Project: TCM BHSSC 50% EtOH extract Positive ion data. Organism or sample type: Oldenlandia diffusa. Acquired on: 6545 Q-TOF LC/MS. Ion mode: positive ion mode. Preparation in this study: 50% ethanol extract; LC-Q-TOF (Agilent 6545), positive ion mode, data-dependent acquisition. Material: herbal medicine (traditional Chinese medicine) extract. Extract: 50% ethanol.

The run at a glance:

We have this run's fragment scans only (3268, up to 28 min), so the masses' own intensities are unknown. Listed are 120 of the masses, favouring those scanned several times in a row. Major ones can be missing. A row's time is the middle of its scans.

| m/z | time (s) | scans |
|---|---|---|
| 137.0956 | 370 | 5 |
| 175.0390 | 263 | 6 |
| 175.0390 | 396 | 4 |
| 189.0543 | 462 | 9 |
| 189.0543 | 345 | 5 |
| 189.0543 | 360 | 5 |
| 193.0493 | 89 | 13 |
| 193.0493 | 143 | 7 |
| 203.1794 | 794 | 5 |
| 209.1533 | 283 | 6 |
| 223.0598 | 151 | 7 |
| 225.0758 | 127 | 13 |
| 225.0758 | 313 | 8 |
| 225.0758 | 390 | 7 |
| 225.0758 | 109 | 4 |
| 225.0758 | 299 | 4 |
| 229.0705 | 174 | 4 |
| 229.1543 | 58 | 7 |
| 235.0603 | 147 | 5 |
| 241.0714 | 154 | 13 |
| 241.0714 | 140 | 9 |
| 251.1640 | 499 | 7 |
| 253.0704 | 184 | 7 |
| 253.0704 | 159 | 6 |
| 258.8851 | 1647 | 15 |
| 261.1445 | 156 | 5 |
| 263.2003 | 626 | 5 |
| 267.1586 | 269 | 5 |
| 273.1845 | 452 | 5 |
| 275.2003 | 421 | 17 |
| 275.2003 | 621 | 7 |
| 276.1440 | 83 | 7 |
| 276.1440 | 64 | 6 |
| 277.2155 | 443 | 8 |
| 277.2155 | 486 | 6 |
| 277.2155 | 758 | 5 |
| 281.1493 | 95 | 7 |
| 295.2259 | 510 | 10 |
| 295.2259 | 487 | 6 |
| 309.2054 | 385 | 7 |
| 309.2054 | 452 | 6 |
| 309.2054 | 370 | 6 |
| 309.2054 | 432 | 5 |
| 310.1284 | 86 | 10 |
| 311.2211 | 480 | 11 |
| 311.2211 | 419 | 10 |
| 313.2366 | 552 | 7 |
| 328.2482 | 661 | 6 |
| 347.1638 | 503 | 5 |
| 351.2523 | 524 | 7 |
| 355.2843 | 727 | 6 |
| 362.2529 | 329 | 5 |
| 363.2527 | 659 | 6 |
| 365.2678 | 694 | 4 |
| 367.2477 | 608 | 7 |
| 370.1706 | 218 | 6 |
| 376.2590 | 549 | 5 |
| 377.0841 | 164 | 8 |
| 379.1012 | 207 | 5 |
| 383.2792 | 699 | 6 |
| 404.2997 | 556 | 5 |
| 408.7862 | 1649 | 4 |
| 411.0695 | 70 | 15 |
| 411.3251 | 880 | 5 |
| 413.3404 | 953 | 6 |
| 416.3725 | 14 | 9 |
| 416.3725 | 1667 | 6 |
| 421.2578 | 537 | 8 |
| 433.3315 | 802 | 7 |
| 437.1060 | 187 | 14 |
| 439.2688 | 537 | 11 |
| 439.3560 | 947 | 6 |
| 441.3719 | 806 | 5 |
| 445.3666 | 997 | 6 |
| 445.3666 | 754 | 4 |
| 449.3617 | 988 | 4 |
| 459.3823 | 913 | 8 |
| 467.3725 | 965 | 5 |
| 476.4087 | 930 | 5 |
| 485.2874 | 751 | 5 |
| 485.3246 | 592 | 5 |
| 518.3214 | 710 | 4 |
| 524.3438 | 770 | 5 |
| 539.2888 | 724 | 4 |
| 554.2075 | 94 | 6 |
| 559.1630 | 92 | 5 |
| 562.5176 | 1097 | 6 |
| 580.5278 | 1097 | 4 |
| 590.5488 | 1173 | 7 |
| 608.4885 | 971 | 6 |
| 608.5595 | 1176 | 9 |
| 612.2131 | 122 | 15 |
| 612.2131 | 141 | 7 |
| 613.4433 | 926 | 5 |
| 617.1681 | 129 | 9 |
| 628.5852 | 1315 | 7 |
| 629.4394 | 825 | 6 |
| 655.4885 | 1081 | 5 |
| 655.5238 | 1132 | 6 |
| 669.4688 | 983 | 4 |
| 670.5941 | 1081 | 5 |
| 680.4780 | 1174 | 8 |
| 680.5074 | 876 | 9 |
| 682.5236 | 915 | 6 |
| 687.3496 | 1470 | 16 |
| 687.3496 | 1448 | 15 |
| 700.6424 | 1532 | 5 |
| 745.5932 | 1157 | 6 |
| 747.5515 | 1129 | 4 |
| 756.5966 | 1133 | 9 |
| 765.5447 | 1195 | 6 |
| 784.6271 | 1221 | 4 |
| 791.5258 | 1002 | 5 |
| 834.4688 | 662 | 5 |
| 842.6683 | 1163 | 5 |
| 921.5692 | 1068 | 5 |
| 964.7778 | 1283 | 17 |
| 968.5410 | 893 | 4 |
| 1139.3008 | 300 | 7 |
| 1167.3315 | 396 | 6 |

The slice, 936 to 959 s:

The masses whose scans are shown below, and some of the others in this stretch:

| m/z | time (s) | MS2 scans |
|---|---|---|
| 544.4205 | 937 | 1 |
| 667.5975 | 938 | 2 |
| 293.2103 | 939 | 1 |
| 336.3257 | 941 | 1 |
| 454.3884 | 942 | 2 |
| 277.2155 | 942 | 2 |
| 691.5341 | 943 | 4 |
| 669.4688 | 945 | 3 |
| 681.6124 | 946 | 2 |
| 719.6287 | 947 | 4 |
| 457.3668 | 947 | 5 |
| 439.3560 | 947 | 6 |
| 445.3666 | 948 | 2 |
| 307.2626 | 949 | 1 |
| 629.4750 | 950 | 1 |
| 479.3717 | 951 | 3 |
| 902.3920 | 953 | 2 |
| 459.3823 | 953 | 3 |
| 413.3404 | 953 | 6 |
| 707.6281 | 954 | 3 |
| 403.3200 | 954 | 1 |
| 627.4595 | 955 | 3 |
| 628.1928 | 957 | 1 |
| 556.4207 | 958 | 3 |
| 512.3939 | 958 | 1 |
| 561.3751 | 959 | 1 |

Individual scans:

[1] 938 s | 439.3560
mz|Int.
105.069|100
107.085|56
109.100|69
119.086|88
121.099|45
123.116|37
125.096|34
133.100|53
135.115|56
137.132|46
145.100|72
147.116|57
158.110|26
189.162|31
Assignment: Ion formula C30H47O2+; adduct and structure open.

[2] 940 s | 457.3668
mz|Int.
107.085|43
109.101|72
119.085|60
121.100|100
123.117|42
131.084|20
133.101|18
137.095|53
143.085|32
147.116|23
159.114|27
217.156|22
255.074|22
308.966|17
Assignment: Fragment formulas: 119.085 C9H11+, 109.101 C8H13+. Ion formula C30H49O3+; adduct and structure open. Likely class: Prenol lipids.

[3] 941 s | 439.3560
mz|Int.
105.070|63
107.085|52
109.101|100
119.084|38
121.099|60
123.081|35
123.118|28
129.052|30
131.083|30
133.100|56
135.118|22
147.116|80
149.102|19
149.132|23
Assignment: Assigned ions: 147.116 C11H15+, 109.101 C8H13+, 107.085 C8H11+, 105.070 C8H9+. Ion formula C30H47O2+; adduct and structure open.

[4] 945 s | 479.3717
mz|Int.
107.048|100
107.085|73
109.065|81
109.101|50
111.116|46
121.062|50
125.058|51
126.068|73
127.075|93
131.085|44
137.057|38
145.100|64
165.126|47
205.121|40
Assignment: Assigned product ions: 127.075 C7H11O2+, 109.065 C7H9O+, 107.048 C7H7O+. Ion formula probably C29H51O5+.

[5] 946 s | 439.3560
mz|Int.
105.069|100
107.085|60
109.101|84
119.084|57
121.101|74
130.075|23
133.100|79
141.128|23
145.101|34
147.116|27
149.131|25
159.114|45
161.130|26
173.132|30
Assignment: Fragment formulas: 173.132 C13H17+, 145.101 C11H13+, 119.084 C9H11+, 109.101 C8H13+, 107.085 C8H11+, 105.069 C8H9+. Ion formula C30H47O2+; adduct and structure open.

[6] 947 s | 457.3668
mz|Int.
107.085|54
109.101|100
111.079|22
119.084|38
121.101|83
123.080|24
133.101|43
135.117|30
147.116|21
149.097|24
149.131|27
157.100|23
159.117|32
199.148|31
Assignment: Assigned ions: 119.084 C9H11+, 109.101 C8H13+, 107.085 C8H11+. C30H49O3+; most likely C30H48O3 as [M+H]+. No structure assigned.
Structure candidates for C30H48O3 [M+H]+, most likely first:
  Katonic acid, CC1(C(=O)O)CCC2(C)CCC3(C)C(=CCC4C5(C)CCC(O)C(C)(C)C5CCC43C)C2C1: 0.12
  Oleanolic acid, CC1(C)CCC2(C(=O)O)CCC3(C)C(=CCC4C5(C)CCC(O)C(C)(C)C5CCC43C)C2C1: 0.03
  Ursolic acid, CC1CCC2(C(=O)O)CCC3(C)C(=CCC4C5(C)CCC(O)C(C)(C)C5CCC43C)C2C1C: 0.03
  none of these: 0.82

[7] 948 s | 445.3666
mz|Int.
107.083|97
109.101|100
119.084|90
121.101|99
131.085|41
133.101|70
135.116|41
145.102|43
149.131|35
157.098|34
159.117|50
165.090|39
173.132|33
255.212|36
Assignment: Fragment formulas: 131.085 C10H11+, 119.084 C9H11+, 109.101 C8H13+. Ion formula probably C29H49O3+.

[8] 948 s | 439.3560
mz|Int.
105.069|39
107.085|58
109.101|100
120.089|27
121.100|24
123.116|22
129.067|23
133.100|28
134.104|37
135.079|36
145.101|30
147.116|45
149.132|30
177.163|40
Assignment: Ion formula C30H47O2+; adduct and structure open.

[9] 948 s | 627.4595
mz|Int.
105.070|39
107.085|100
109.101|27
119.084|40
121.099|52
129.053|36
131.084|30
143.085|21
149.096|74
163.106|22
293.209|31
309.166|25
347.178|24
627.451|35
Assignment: Ion formula probably C39H63O6+.

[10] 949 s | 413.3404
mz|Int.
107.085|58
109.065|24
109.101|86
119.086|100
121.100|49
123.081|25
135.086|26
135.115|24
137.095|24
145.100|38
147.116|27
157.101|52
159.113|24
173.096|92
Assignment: C28H45O2+; most likely C28H44O2 as [M+H]+. No structure assigned.
Structure candidates, most likely first:
  1alpha-hydroxyvitamin D2, C=C1C(=CC=C2CCCC3(C)C2CCC3C(C)C=CC(C)C(C)C)CC(O)CC1O as [M+H]+: 0.50
  C=C1C(=CC=C2CCCC3(C)C2CCC3C(C)CCCC(C)C)CC(O)C(=C)C1O as [M+H]+: 0.11
  1alpha,25-Dihydroxy-2Z-ethylidene-19-norvitamin D3, CC=C1C(O)CC(=CC=C2CCCC3(C)C2CCC3C(C)CCCC(C)(C)O)CC1O as [M+H-H2O]+: 0.05
  none of these: 0.34

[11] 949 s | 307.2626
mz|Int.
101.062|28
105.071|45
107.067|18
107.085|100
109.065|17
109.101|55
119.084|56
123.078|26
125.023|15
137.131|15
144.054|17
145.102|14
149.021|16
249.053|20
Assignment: Ion formula C20H35O2+; adduct and structure open.
Structure candidates for C20H34O2 [M+H]+, most likely first:
  CC1=CC(O)CC(C)(O)C=CC(C(C)C)CCC(C)=CCC1: 0.11
  Plaunotol, CC(C)=CCCC(C)=CCCC(=CCCC(C)=CCO)CO: 0.08
  none of these: 0.81

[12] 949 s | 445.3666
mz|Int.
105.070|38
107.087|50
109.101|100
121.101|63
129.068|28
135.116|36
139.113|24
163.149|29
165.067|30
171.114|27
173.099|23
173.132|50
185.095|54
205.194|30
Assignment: Ion formula C29H49O3+; adduct and structure open.
Structure candidates for C29H48O3 [M+H]+, most likely first:
  b-hydroxy-4b-methyl-5a-cholest-7-ene-4a-carboxylate, CC(C)CCCC(C)C1CCC2C3=CCC4C(C)(CCC(O)C4(C)C(=O)O)C3CCC21C: 0.13
  4alpha-carboxy-4beta-methyl-5alpha-cholest-8-en-3beta-ol, CC(C)CCCC(C)C1CCC2C3=C(CCC21C)C1(C)CCC(O)C(C)(C(=O)O)C1CC3: 0.11
  none of these: 0.76

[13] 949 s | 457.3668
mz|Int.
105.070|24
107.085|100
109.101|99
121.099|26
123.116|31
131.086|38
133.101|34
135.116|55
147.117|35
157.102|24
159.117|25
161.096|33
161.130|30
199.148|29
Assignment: Assigned product ions: 135.116 C10H15+, 109.101 C8H13+, 107.085 C8H11+. Ion formula C30H49O3+; adduct and structure open. Likely class: Prenol lipids.

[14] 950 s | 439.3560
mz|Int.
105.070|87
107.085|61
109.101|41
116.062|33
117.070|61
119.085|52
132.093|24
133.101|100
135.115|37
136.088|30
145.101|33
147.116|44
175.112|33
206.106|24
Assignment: Ion formula C30H47O2+; adduct and structure open.

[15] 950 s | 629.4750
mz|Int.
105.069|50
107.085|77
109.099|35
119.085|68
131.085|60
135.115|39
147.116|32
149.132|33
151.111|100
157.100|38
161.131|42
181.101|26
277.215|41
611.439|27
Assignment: Assigned ions: 151.111 C10H15O+, 119.085 C9H11+, 107.085 C8H11+. Ion formula probably C39H65O6+.

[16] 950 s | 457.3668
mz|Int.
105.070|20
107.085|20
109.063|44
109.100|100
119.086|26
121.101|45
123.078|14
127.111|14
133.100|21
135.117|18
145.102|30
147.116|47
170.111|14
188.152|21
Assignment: Assigned product ions: 147.116 C11H15+, 109.100 C8H13+. Ion formula C30H49O3+; adduct and structure open.

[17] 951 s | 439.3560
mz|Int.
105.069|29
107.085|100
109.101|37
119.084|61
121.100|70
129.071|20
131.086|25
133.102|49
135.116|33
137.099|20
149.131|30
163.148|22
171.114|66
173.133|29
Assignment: Assigned ions: 119.084 C9H11+, 107.085 C8H11+. Ion formula C30H47O2+; adduct and structure open.

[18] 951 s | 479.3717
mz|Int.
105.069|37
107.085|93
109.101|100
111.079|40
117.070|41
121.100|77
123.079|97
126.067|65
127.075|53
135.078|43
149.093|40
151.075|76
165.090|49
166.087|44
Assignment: Assigned ions: 123.079 C8H11O+, 109.101 C8H13+. Ion formula probably C29H51O5+.

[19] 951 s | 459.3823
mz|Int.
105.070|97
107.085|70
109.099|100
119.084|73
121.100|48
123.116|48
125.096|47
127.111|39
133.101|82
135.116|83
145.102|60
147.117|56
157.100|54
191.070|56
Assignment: Peaks explained: 135.116 C10H15+, 105.070 C8H9+. C30H51O3+; most likely C30H50O3 as [M+H]+. No structure assigned.
Structure candidates for C30H50O3 [M+H]+, most likely first:
  soyasapogenol B, CC1(C)CC(O)C2(C)CCC3(C)C(=CCC4C5(C)CCC(O)C(C)(CO)C5CCC43C)C2C1: 0.13
  Lycoclavanol, CC12CCC3C(C)(CO)C(O)CCC3(C)C1CCC1C(=CCC3C(C)(C)C(O)CCC13C)C2: 0.03
  CC(C)(O)C1CCC(C2CCC3(C)C4CCC5C(C)(C)C(O)CCC56CC46CCC23C)CO1: 0.03
  none of these: 0.81

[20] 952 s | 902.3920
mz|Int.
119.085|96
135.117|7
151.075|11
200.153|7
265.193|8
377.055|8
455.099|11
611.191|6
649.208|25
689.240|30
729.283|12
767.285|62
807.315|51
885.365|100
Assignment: Ion formula probably C53H62NO8P2+.
Structure candidates for C53H58O8P2 [M+NH4]+, most likely first:
  CC(C)(c1ccccc1)c1ccc(OP2(=O)OCC3(CO2)COP(=O)(Oc2ccc(C(C)(C)c4ccccc4)cc2C(C)(C)c2ccccc2)OC3)c(C(C)(C)c2ccccc2)c1: 0.46
  none of these: 0.54

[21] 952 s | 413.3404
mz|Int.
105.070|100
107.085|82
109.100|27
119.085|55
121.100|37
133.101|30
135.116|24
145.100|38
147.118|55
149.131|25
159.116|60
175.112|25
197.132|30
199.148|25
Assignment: C28H45O2+; most likely C28H44O2 as [M+H]+. No structure assigned.

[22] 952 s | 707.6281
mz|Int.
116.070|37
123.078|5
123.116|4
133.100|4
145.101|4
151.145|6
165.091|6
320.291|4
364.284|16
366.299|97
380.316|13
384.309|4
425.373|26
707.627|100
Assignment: Fragments: 425.373 C25H49N2O3+, 366.299 C22H40NO3+, 165.091 C10H13O2+, 116.070 C5H10NO2+. Ion formula probably C43H83N2O5+.

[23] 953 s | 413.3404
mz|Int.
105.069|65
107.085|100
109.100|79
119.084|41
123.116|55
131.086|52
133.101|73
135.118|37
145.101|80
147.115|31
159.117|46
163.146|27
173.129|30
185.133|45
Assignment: C28H45O2+; most likely C28H44O2 as [M+H]+. No structure assigned. A better scan would help confirm this.
Structure candidates, most likely first:
  1alpha-hydroxyvitamin D2, C=C1C(=CC=C2CCCC3(C)C2CCC3C(C)C=CC(C)C(C)C)CC(O)CC1O as [M+H]+: 0.45
  1alpha,25-Dihydroxy-2Z-ethylidene-19-norvitamin D3, CC=C1C(O)CC(=CC=C2CCCC3(C)C2CCC3C(C)CCCC(C)(C)O)CC1O as [M+H-H2O]+: 0.06
  none of these: 0.49

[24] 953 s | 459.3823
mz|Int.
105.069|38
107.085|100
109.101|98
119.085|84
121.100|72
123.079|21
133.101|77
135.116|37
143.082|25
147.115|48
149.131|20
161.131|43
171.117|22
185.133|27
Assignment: Ion formula C30H51O3+; adduct and structure open.

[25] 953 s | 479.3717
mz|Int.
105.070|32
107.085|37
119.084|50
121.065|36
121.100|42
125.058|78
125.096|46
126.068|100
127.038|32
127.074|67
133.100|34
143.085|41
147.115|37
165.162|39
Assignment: Ion formula probably C29H51O5+.

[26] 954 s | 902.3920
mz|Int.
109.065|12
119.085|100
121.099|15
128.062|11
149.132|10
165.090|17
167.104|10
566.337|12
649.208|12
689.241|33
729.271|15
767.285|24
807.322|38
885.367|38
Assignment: Ion formula probably C53H62NO8P2+. Another ion of the same compound would help confirm this.

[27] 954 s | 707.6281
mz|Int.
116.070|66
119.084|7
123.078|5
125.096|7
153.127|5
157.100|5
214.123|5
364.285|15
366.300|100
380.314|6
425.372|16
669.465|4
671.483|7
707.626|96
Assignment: Ion formula probably C43H83N2O5+.

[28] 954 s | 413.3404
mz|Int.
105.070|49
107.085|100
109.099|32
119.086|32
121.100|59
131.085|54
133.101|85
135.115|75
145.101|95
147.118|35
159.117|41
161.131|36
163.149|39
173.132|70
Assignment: Fragments: 173.132 C13H17+, 145.101 C11H13+, 135.115 C10H15+, 107.085 C8H11+. [M+H]+ of C28H44O2; a weak lead is 1alpha-hydroxyvitamin D2, C=C1C(=CC=C2CCCC3(C)C2CCC3C(C)C=CC(C)C(C)C)CC(O)CC1O or something close to it.
Structure candidates for C28H44O2 [M+H]+, most likely first:
  1alpha-hydroxyvitamin D2, C=C1C(=CC=C2CCCC3(C)C2CCC3C(C)C=CC(C)C(C)C)CC(O)CC1O: 0.39
  25-hydroxyvitamin D2, C=C1CCC(O)CC1=CC=C1CCCC2(C)C1CCC2C(C)C=CC(C)C(C)(C)O: 0.13
  none of these: 0.48

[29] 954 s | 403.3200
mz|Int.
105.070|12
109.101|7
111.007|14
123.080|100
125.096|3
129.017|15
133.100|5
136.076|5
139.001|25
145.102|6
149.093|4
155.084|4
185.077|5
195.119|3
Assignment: Fragment formulas: 123.080 C8H11O+, 111.007 C5H3O3+, 109.101 C8H13+, 105.070 C8H9+. Ion formula probably C26H43O3+.

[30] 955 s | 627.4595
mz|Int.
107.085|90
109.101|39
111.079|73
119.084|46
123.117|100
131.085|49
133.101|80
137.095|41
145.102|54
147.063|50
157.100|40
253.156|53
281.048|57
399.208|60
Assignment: Fragments with one fitting formula: 157.100 C12H13+, 131.085 C10H11+, 123.117 C9H15+, 109.101 C8H13+, 107.085 C8H11+.

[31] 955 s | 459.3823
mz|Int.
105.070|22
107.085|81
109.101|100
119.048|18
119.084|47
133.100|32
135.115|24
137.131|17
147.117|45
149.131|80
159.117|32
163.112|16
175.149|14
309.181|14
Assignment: Fragment formulas: 109.101 C8H13+, 107.085 C8H11+. Ion formula C30H51O3+; adduct and structure open.

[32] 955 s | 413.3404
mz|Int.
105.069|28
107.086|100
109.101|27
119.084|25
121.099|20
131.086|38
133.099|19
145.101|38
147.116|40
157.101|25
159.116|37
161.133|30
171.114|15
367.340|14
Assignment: Peaks explained: 147.116 C11H15+, 145.101 C11H13+, 131.086 C10H11+, 107.086 C8H11+. C28H45O2+; most likely C28H44O2 as [M+H]+. No structure assigned.
Structure candidates, most likely first:
  1alpha-hydroxyvitamin D2, C=C1C(=CC=C2CCCC3(C)C2CCC3C(C)C=CC(C)C(C)C)CC(O)CC1O as [M+H]+: 0.50
  1alpha,25-Dihydroxy-2Z-ethylidene-19-norvitamin D3, CC=C1C(O)CC(=CC=C2CCCC3(C)C2CCC3C(C)CCCC(C)(C)O)CC1O as [M+H-H2O]+: 0.06
  none of these: 0.44

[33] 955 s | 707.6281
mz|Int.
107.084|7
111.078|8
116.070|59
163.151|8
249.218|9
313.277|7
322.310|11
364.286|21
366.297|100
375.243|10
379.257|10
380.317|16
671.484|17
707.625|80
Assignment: Ion formula probably C43H83N2O5+.

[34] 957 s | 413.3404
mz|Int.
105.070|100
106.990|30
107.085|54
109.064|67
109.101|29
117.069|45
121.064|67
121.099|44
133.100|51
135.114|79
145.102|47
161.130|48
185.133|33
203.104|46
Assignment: Fragment formulas: 121.064 C8H9O+, 109.064 C7H9O+, 105.070 C8H9+. Ion formula C28H45O2+; adduct and structure open.

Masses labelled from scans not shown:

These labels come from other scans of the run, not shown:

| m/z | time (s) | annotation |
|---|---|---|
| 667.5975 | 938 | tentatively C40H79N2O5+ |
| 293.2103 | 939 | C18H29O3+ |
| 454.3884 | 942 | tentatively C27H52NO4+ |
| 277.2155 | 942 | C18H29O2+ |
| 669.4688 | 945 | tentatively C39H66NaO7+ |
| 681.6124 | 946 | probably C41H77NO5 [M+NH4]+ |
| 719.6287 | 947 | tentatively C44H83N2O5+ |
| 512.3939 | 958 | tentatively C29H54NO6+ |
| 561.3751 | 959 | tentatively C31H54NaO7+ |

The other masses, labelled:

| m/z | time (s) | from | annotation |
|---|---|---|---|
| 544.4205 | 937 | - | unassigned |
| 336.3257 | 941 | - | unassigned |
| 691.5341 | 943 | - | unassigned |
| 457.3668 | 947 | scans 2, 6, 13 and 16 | probably C30H48O3 [M+H]+ |
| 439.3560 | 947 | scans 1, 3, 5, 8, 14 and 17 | C30H47O2+ |
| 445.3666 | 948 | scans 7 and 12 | tentatively C29H49O3+ |
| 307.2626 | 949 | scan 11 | C20H35O2+ |
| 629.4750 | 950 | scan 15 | tentatively C39H65O6+ |
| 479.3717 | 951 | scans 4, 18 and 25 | tentatively C29H51O5+ |
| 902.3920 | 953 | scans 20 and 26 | tentatively C53H62NO8P2+ |
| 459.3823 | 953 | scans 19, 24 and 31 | probably C30H50O3 [M+H]+ |
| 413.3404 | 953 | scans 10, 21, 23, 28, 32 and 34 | tentatively 1alpha-hydroxyvitamin D2 or an isomer, C28H44O2 [M+H]+ |
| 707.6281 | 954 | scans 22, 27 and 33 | tentatively C43H83N2O5+ |
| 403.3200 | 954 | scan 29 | tentatively C26H43O3+ |
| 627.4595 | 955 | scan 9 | tentatively C39H63O6+ |
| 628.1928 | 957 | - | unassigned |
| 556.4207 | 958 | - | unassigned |